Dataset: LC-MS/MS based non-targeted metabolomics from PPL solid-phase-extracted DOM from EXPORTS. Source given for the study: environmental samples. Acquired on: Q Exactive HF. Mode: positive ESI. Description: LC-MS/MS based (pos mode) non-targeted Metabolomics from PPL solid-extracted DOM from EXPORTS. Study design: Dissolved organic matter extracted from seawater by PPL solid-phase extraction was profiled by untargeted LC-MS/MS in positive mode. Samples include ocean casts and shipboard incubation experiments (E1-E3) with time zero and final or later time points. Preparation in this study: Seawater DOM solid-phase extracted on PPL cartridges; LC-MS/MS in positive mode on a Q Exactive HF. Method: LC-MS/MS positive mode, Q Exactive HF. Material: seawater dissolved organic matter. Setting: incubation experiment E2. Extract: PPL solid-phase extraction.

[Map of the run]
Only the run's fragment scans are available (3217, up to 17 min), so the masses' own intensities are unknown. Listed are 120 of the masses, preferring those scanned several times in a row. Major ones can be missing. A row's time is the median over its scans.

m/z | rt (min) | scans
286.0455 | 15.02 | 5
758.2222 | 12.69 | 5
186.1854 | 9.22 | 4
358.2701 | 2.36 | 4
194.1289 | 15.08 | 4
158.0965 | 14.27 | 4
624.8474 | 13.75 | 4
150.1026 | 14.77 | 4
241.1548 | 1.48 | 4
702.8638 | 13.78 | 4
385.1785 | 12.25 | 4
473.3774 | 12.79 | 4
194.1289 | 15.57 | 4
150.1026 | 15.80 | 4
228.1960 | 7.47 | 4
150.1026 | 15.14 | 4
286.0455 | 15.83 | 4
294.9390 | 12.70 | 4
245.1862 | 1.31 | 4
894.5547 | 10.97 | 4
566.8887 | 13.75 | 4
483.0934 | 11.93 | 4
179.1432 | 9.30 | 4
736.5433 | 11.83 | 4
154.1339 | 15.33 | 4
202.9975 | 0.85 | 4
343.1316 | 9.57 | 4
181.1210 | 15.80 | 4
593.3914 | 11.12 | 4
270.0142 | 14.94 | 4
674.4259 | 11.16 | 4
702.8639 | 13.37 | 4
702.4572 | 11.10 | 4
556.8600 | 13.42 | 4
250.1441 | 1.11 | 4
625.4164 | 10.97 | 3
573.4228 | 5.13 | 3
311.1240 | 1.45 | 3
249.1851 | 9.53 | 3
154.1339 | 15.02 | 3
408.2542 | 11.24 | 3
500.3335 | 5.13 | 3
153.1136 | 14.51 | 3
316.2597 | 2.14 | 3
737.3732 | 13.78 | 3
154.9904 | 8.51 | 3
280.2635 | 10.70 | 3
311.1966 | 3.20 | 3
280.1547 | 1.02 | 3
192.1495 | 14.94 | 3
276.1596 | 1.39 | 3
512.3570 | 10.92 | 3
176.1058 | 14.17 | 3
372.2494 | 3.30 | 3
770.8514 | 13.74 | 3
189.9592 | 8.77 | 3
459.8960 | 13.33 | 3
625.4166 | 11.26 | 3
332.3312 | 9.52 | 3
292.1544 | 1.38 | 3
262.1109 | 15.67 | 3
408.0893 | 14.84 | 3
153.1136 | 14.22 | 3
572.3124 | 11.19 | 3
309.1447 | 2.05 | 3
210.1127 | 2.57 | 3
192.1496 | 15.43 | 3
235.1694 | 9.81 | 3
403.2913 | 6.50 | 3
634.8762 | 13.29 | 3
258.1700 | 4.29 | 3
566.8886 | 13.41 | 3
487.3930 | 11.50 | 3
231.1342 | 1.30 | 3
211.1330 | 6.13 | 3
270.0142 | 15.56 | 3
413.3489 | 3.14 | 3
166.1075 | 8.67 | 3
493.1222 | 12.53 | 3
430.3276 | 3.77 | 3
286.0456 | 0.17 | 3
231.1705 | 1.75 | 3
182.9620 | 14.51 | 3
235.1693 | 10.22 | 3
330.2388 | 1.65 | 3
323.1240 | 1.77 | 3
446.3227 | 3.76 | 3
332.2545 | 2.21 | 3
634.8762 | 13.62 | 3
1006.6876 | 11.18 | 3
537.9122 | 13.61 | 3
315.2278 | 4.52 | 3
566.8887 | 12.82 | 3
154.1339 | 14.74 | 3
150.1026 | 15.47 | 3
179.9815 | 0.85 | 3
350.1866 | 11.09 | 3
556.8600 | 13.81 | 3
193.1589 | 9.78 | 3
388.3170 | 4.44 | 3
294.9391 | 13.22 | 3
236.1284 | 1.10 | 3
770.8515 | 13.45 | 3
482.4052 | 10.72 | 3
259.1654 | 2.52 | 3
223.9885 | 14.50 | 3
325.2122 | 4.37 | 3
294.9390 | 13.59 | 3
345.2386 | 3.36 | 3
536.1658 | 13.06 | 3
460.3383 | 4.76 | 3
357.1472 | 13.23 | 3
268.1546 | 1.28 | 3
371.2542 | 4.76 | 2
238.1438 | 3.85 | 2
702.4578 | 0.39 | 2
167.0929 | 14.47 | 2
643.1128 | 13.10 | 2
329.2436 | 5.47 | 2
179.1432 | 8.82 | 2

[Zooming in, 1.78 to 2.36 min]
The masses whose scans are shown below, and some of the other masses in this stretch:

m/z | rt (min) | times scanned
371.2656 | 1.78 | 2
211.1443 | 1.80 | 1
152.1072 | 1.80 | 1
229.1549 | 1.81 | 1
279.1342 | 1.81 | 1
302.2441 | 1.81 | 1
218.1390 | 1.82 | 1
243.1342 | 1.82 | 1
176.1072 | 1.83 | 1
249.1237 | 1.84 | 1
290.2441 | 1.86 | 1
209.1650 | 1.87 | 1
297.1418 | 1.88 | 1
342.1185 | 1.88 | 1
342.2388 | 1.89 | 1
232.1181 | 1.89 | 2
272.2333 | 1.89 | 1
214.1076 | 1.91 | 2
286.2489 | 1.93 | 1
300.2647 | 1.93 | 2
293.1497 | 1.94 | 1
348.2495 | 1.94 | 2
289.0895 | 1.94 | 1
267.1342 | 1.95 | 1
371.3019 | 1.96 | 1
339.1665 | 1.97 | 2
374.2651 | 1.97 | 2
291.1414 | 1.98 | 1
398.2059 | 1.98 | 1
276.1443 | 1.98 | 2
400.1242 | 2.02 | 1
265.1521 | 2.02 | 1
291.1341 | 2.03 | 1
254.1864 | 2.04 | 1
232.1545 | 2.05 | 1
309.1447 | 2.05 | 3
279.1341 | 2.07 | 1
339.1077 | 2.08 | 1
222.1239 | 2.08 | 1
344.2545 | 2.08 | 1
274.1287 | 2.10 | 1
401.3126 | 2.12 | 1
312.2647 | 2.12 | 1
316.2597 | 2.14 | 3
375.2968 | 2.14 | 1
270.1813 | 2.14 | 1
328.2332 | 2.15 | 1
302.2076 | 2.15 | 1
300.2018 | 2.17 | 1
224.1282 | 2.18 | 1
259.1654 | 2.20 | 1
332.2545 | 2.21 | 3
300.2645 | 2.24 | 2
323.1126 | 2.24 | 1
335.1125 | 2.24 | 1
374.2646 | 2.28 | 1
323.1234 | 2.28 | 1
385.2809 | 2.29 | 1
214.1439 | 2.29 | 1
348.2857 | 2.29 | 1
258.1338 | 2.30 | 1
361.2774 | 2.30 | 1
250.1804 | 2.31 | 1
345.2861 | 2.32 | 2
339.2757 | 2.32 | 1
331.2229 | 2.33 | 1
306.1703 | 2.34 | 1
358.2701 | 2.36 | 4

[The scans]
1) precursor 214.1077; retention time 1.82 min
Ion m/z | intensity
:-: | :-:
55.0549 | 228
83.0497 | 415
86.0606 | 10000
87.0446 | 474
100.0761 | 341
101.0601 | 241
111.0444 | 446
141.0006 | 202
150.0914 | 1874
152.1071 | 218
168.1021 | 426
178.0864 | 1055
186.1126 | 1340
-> Composition C10H16NO4+; not identified further. Estimated probability 1.00. Likely class: Carboxylic acids and derivatives.
Peak assignments: 186.1126: C9H16NO3+ | 178.0864: C10H12NO2+ | 168.1021: C9H14NO2+ | 150.0914: C9H12NO+ | 111.0444: C6H7O2+ | 87.0446: C4H7O2+ | 86.0606: C4H8NO+ | 83.0497: C5H7O+

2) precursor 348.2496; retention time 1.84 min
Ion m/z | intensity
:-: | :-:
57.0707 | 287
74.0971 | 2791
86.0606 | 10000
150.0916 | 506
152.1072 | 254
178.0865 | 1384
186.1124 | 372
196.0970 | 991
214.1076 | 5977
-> Ion formula probably C16H34N3O5+. Another ion of the same compound would help confirm this. Estimated probability 0.80.
Peak assignments: 178.0865: C10H12NO2+ | 150.0916: C9H12NO+ | 86.0606: C4H8NO+ | 74.0971: C4H12N+

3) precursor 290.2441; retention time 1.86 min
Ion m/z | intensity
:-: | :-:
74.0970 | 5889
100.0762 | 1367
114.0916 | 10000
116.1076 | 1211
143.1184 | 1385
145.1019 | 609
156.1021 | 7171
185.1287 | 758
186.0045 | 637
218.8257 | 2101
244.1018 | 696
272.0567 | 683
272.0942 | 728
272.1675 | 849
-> Candidate ion formulas, none certain: C14H32N3O3+, score 0.62. If right, neutral C14H31N3O3, [M+H]+. Under C14H32N3O3+: peaks explained: 156.1021 C8H14NO2+, 145.1019 C11H13+, 143.1184 C7H15N2O+, 116.1076 C6H14NO+, 114.0916 C6H12NO+, 100.0762 C5H10NO+, 74.0970 C4H12N+.

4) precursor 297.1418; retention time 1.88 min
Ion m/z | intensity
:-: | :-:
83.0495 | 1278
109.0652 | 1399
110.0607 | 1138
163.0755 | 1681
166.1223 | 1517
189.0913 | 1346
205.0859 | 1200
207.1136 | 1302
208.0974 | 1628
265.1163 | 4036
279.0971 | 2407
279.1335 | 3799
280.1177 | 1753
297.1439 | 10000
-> Ion formula probably C12H22N2NaO5+. Another ion of the same compound would help confirm this. Estimated probability 0.81.
Peak assignments: 297.1439: precursor | 265.1163: C11H18N2NaO4+ | 208.0974: C11H14NO3+ | 207.1136: C11H15N2O2+ | 205.0859: C12H13O3+ | 166.1223: C10H16NO+ | 163.0755: C10H11O2+ | 110.0607: C6H8NO+ | 109.0652: C7H9O+ | 83.0495: C5H7O+

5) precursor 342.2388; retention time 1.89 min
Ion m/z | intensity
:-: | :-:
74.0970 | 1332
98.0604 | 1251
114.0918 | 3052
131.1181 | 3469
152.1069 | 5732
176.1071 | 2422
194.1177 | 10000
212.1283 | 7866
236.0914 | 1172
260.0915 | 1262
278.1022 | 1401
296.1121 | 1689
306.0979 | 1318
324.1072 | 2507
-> Ion C17H32N3O4+, likely [M+H]+ of C17H31N3O4; structure open. Estimated probability 0.70.
Peak assignments: 212.1283: C11H18NO3+ | 194.1177: C11H16NO2+ | 176.1071: C11H14NO+ | 152.1069: C9H14NO+ | 131.1181: C6H15N2O+ | 114.0918: C6H12NO+ | 98.0604: C5H8NO+ | 74.0970: C4H12N+

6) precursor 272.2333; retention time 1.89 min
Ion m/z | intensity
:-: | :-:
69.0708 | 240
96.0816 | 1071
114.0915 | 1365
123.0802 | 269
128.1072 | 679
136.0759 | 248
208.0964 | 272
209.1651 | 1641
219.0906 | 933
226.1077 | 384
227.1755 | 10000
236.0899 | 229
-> Candidate ion formulas, none certain: C14H30N3O2+, score 0.58. If right, neutral C14H29N3O2, [M+H]+. Under C14H30N3O2+: fragment formulas: 227.1755 C12H23N2O2+, 209.1651 C12H21N2O+, 128.1072 C7H14NO+, 114.0915 C6H12NO+, 96.0816 C6H10N+. Neutral losses: C2H7N to 227.1755.

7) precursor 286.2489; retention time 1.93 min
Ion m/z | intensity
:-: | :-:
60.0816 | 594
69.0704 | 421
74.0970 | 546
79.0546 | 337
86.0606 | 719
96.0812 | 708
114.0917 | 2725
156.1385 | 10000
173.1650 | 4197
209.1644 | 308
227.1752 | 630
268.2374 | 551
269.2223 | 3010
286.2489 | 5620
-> Ion C15H32N3O2+, likely [M+H]+ of C15H31N3O2; structure open. Estimated probability 0.98.
Peak assignments: 286.2489: precursor | 269.2223: C15H29N2O2+ | 227.1752: C12H23N2O2+ | 173.1650: C9H21N2O+ | 156.1385: C9H18NO+ | 114.0917: C6H12NO+ | 96.0812: C6H10N+ | 86.0606: C4H8NO+ | 74.0970: C4H12N+ | 69.0704: C5H9+ | 60.0816: C3H10N+

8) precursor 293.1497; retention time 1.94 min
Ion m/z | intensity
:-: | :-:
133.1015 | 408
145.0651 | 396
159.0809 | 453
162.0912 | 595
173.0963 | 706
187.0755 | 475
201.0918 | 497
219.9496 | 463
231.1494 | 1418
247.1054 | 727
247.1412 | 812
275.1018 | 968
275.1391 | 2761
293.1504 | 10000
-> Ion formula probably C15H21N2O4+. Estimated probability 0.79.
Peak assignments: 293.1504: precursor | 275.1391: C15H19N2O3+ | 231.1494: C14H19N2O+ | 201.0918: C13H13O2+ | 187.0755: C12H11O2+ | 173.0963: C12H13O+ | 162.0912: C10H12NO+ | 159.0809: C11H11O+ | 145.0651: C10H9O+ | 133.1015: C10H13+

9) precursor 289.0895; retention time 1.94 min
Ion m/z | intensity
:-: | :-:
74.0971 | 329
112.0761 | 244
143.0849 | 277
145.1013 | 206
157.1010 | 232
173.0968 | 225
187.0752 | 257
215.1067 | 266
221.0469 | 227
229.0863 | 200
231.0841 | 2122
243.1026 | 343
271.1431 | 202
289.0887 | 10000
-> By mass alone: 145.1013 C11H13+, 112.0761 C6H10NO+, 74.0971 C4H12N+.

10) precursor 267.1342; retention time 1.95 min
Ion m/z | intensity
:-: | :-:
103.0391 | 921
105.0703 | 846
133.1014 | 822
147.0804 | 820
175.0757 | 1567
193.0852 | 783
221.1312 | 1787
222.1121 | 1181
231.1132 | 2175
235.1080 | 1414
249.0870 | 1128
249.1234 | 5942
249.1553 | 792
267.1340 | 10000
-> Ion formula probably C13H19N2O4+. Estimated probability 0.90.
Peak assignments: 267.1340: precursor | 249.1234: C13H17N2O3+ | 235.1080: C12H15N2O3+ | 231.1132: C13H15N2O2+ | 175.0757: C11H11O2+ | 147.0804: C10H11O+ | 133.1014: C10H13+ | 105.0703: C8H9+ | 103.0391: C4H7O3+
Chance of each structure for C13H18N2O4 [M+H]+: COc1cc(OC)nc(C2CCCCC2C(=O)O)n1 (14%) | jenamidine B, CC(=CC(C)O)C1=CC(=O)N2CCCC(=O)C2(O)N1 (10%) | not listed (76%)

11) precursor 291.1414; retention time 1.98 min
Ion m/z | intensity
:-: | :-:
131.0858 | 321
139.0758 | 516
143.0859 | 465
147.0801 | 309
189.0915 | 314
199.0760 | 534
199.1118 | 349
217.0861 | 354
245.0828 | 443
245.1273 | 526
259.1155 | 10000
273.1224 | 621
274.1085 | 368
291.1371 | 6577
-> Candidate ion formulas, none certain: C17H23O2S+, score 0.44. Neutral losses: CH4O to 259.1155. By mass alone: 139.0758 C8H11O2+.

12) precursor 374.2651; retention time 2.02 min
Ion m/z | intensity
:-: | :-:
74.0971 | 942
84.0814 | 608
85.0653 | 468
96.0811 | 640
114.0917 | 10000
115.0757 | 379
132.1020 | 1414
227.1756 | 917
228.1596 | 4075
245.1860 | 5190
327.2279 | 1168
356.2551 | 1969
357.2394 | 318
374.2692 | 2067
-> Ion C18H36N3O5+, likely [M+H]+ of C18H35N3O5; structure open. Estimated probability 0.99.
Peak assignments: 374.2692: precursor | 356.2551: C18H34N3O4+ | 327.2279: C17H31N2O4+ | 245.1860: C12H25N2O3+ | 228.1596: C12H22NO3+ | 227.1756: C12H23N2O2+ | 132.1020: C6H14NO2+ | 114.0917: C6H12NO+ | 96.0811: C6H10N+ | 85.0653: C5H9O+ | 84.0814: C5H10N+ | 74.0971: C4H12N+

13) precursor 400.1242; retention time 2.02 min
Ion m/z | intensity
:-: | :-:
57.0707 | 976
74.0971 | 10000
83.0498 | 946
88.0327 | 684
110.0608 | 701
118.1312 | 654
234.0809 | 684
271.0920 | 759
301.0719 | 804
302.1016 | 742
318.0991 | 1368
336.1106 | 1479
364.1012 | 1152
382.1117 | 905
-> By mass alone: 110.0608 C6H8NO+, 83.0498 C5H7O+, 74.0971 C4H12N+.

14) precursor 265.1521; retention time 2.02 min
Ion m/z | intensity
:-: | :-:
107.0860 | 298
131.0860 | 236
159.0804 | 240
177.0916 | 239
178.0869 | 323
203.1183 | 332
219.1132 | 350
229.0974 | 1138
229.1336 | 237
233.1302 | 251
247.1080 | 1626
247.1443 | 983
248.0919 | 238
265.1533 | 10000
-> By mass alone: 107.0860 C8H11+.

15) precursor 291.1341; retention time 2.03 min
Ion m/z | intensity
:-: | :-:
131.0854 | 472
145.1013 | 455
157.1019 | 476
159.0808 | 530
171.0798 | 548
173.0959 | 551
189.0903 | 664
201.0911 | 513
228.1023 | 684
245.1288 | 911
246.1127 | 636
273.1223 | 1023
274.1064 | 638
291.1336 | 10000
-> Ion formula probably C15H19N2O4+. Estimated probability 0.86.
Peak assignments: 291.1336: precursor | 246.1127: C14H16NO3+ | 245.1288: C14H17N2O2+ | 228.1023: C14H14NO2+ | 201.0911: C13H13O2+ | 173.0959: C12H13O+ | 159.0808: C11H11O+ | 157.1019: C12H13+ | 145.1013: C11H13+ | 131.0854: C10H11+

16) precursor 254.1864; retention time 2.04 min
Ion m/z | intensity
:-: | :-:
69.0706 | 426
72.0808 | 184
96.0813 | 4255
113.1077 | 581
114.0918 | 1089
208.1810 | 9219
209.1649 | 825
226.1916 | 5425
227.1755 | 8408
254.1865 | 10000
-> Composition C13H24N3O2+; not identified further. Estimated probability 0.95.
Peak assignments: 254.1865: precursor | 227.1755: C12H23N2O2+ | 226.1916: C12H24N3O+ | 209.1649: C12H21N2O+ | 208.1810: C12H22N3+ | 114.0918: C6H12NO+ | 113.1077: C6H13N2+ | 96.0813: C6H10N+ | 69.0706: C5H9+

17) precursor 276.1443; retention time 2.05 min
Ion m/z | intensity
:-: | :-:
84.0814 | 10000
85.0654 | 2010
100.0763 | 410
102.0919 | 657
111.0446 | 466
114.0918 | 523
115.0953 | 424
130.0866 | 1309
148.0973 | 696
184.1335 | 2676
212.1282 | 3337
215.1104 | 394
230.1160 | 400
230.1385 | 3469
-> Ion C12H22NO6+, likely [M+H]+ of C12H21NO6; structure open. Estimated probability 0.97.
Peak assignments: 230.1385: C11H20NO4+ | 212.1282: C11H18NO3+ | 184.1335: C10H18NO2+ | 148.0973: C6H14NO3+ | 130.0866: C6H12NO2+ | 114.0918: C6H12NO+ | 111.0446: C6H7O2+ | 102.0919: C5H12NO+ | 100.0763: C5H10NO+ | 85.0654: C5H9O+ | 84.0814: C5H10N+

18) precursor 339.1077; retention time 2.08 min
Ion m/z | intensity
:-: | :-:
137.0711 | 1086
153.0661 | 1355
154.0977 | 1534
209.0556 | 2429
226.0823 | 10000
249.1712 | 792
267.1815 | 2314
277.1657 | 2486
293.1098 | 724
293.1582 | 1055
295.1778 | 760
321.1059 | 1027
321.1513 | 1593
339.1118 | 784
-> Composition C16H19O8+; not identified further. A better scan would help confirm this.

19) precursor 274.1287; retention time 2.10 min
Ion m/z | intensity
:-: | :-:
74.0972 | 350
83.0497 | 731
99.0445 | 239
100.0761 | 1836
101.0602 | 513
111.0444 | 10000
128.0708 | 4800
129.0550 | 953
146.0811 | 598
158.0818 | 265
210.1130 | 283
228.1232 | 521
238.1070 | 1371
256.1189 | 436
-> Ion C12H20NO6+, likely [M+H]+ of C12H19NO6; structure open. Estimated probability 0.96.
Peak assignments: 256.1189: C12H18NO5+ | 228.1232: C11H18NO4+ | 146.0811: C6H12NO3+ | 129.0550: C6H9O3+ | 128.0708: C6H10NO2+ | 111.0444: C6H7O2+ | 101.0602: C5H9O2+ | 100.0761: C5H10NO+ | 83.0497: C5H7O+

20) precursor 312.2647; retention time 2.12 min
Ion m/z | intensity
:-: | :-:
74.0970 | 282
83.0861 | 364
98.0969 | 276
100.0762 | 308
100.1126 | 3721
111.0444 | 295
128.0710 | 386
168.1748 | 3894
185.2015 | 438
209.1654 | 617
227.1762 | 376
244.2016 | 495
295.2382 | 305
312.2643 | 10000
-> Composition C17H34N3O2+; not identified further. Estimated probability 0.97.
Peak assignments: 312.2643: precursor | 295.2382: C17H31N2O2+ | 227.1762: C12H23N2O2+ | 209.1654: C12H21N2O+ | 185.2015: C11H25N2+ | 168.1748: C11H22N+ | 128.0710: C6H10NO2+ | 111.0444: C6H7O2+ | 100.1126: C6H14N+ | 100.0762: C5H10NO+ | 98.0969: C6H12N+ | 83.0861: C6H11+ | 74.0970: C4H12N+

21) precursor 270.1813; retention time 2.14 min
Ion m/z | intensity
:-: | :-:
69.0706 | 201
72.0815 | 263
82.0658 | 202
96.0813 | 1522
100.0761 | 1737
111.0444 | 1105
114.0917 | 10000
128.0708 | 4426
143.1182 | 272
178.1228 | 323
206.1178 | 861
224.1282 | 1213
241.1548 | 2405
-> Composition C13H24N3O3+; not identified further. Another ion of the same compound would help confirm this. Estimated probability 0.93.
Peak assignments: 241.1548: C12H21N2O3+ | 224.1282: C12H18NO3+ | 206.1178: C12H16NO2+ | 128.0708: C6H10NO2+ | 114.0917: C6H12NO+ | 111.0444: C6H7O2+ | 100.0761: C5H10NO+ | 96.0813: C6H10N+

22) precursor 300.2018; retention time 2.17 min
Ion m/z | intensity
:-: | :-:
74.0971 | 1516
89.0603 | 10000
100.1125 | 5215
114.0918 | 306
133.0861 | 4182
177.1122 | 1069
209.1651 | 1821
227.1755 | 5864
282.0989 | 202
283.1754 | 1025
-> Composition C12H30NO7+; not identified further. Estimated probability 1.00. Likely class: Organooxygen compounds.
Peak assignments: 283.1754: C12H27O7+ | 133.0861: C6H13O3+ | 89.0603: C4H9O2+

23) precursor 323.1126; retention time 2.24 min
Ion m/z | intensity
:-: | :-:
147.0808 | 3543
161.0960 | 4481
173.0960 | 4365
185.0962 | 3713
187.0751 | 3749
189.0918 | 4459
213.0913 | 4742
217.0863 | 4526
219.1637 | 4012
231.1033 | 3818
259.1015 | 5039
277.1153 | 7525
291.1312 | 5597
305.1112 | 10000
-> Neutral losses: C6H8O6 to 147.0808.

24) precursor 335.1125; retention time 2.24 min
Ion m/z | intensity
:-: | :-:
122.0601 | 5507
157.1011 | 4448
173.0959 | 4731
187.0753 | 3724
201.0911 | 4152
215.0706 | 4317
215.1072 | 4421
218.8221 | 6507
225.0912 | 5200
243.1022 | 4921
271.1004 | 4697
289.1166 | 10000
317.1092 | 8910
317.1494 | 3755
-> By mass alone: 122.0601 C7H8NO+.

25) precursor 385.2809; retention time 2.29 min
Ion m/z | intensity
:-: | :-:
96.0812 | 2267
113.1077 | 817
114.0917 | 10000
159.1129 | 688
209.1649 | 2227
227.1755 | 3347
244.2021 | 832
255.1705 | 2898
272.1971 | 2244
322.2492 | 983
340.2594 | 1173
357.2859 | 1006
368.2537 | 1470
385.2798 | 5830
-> Ion C19H37N4O4+, likely [M+H]+ of C19H36N4O4; structure open. Estimated probability 0.88. Likely class: Carboxylic acids and derivatives.
Peak assignments: 385.2798: precursor | 322.2492: C18H32N3O2+ | 272.1971: C13H26N3O3+ | 255.1705: C13H23N2O3+ | 244.2021: C12H26N3O2+ | 227.1755: C12H23N2O2+ | 209.1649: C12H21N2O+ | 159.1129: C7H15N2O2+ | 114.0917: C6H12NO+ | 113.1077: C6H13N2+ | 96.0812: C6H10N+

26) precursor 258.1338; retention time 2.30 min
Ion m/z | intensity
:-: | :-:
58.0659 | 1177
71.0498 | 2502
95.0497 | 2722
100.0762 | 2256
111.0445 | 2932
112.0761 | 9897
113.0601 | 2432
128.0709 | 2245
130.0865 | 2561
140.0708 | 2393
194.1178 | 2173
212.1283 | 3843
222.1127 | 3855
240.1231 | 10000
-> Composition C12H20NO5+; not identified further. Estimated probability 1.00.
Peak assignments: 240.1231: C12H18NO4+ | 222.1127: C12H16NO3+ | 212.1283: C11H18NO3+ | 194.1178: C11H16NO2+ | 140.0708: C7H10NO2+ | 130.0865: C6H12NO2+ | 128.0709: C6H10NO2+ | 113.0601: C6H9O2+ | 112.0761: C6H10NO+ | 111.0445: C6H7O2+ | 100.0762: C5H10NO+ | 95.0497: C6H7O+ | 71.0498: C4H7O+ | 58.0659: C3H8N+

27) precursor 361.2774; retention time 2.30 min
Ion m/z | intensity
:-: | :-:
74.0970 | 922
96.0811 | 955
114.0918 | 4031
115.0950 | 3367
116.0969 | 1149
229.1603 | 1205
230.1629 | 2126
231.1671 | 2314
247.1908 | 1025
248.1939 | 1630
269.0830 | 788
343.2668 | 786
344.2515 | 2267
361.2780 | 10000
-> Neutral losses: NH3 to 344.2515, H2O to 343.2668. By mass alone: 114.0918 C6H12NO+, 96.0811 C6H10N+, 74.0970 C4H12N+.

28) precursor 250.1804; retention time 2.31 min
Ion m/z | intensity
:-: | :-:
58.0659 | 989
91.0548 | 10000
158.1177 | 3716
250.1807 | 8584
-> Ion C15H24NO2+, likely [M]+ of C15H24NO2; structure open. Estimated probability 0.91.
Peak assignments: 250.1807: precursor | 158.1177: C8H16NO2+ | 91.0548: C7H7+ | 58.0659: C3H8N+
Chance of each structure: C[N+](C)(CCCCCC(=O)O)Cc1ccccc1 as [M]+ (in silico) (21%) | 8-(benzylamino)octanoic acid, O=C(O)CCCCCCCNCc1ccccc1 as [M+H]+ (3%) | not listed (76%)

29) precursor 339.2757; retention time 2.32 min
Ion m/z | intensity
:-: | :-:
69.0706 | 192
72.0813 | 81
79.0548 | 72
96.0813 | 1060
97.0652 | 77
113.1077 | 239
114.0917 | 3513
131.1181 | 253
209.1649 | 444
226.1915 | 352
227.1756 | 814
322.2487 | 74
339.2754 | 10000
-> Ion formula probably C18H35N4O2+. Estimated probability 0.89.
Peak assignments: 339.2754: precursor | 227.1756: C12H23N2O2+ | 226.1915: C12H24N3O+ | 209.1649: C12H21N2O+ | 131.1181: C6H15N2O+ | 114.0917: C6H12NO+ | 113.1077: C6H13N2+ | 96.0813: C6H10N+ | 69.0706: C5H9+

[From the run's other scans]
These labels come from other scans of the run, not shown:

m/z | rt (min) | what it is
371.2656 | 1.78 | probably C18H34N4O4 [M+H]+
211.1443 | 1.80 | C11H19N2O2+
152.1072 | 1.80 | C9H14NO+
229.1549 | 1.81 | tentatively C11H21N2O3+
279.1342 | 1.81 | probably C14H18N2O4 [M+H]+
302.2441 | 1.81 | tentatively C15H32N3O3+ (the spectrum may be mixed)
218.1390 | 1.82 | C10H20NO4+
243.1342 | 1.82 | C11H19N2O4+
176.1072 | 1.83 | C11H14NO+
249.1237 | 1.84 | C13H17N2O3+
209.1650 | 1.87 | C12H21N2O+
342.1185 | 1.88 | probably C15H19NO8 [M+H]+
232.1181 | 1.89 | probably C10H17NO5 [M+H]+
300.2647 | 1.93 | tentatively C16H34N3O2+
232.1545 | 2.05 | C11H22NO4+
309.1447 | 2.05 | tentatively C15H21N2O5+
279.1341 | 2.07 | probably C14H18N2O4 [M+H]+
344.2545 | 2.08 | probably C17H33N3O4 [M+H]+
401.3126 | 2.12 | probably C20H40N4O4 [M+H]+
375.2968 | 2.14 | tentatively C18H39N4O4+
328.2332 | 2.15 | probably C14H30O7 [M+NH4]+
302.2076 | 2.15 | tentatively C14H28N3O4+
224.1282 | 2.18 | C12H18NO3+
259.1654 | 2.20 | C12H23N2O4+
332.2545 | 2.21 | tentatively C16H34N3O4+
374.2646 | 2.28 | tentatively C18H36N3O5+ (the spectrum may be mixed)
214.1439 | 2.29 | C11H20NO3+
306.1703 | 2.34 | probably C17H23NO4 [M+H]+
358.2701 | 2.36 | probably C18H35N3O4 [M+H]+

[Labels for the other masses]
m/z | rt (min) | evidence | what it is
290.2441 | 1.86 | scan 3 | unknown
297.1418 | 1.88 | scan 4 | tentatively C12H22N2NaO5+
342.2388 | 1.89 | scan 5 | probably C17H31N3O4 [M+H]+
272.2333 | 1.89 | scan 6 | unknown
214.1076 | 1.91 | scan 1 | C10H16NO4+
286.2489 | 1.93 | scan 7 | probably C15H31N3O2 [M+H]+
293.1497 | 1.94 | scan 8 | tentatively C15H21N2O4+
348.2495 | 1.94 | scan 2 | tentatively C16H34N3O5+
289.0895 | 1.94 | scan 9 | unknown
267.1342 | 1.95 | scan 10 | tentatively C13H19N2O4+
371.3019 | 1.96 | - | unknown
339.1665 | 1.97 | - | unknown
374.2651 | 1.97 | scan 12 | probably C18H35N3O5 [M+H]+
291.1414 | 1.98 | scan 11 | unknown
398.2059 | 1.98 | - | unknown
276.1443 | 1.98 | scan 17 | probably C12H21NO6 [M+H]+
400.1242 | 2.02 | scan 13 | unknown
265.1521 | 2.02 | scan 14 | unknown
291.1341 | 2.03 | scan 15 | tentatively C15H19N2O4+
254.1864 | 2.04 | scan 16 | C13H24N3O2+
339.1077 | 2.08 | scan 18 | probably C16H19O8+
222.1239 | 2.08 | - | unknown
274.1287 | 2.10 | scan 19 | probably C12H19NO6 [M+H]+
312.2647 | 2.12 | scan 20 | C17H34N3O2+
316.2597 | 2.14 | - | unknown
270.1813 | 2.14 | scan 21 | probably C13H24N3O3+
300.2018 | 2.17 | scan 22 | C12H30NO7+
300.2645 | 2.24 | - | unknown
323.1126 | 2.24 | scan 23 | unknown
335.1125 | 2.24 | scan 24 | unknown
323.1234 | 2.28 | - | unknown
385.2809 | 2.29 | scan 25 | probably C19H36N4O4 [M+H]+
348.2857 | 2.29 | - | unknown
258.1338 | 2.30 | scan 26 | C12H20NO5+
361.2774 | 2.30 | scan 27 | unknown
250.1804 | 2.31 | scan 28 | probably C15H24NO2 [M]+
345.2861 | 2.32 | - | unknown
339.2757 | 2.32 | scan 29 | tentatively C18H35N4O2+
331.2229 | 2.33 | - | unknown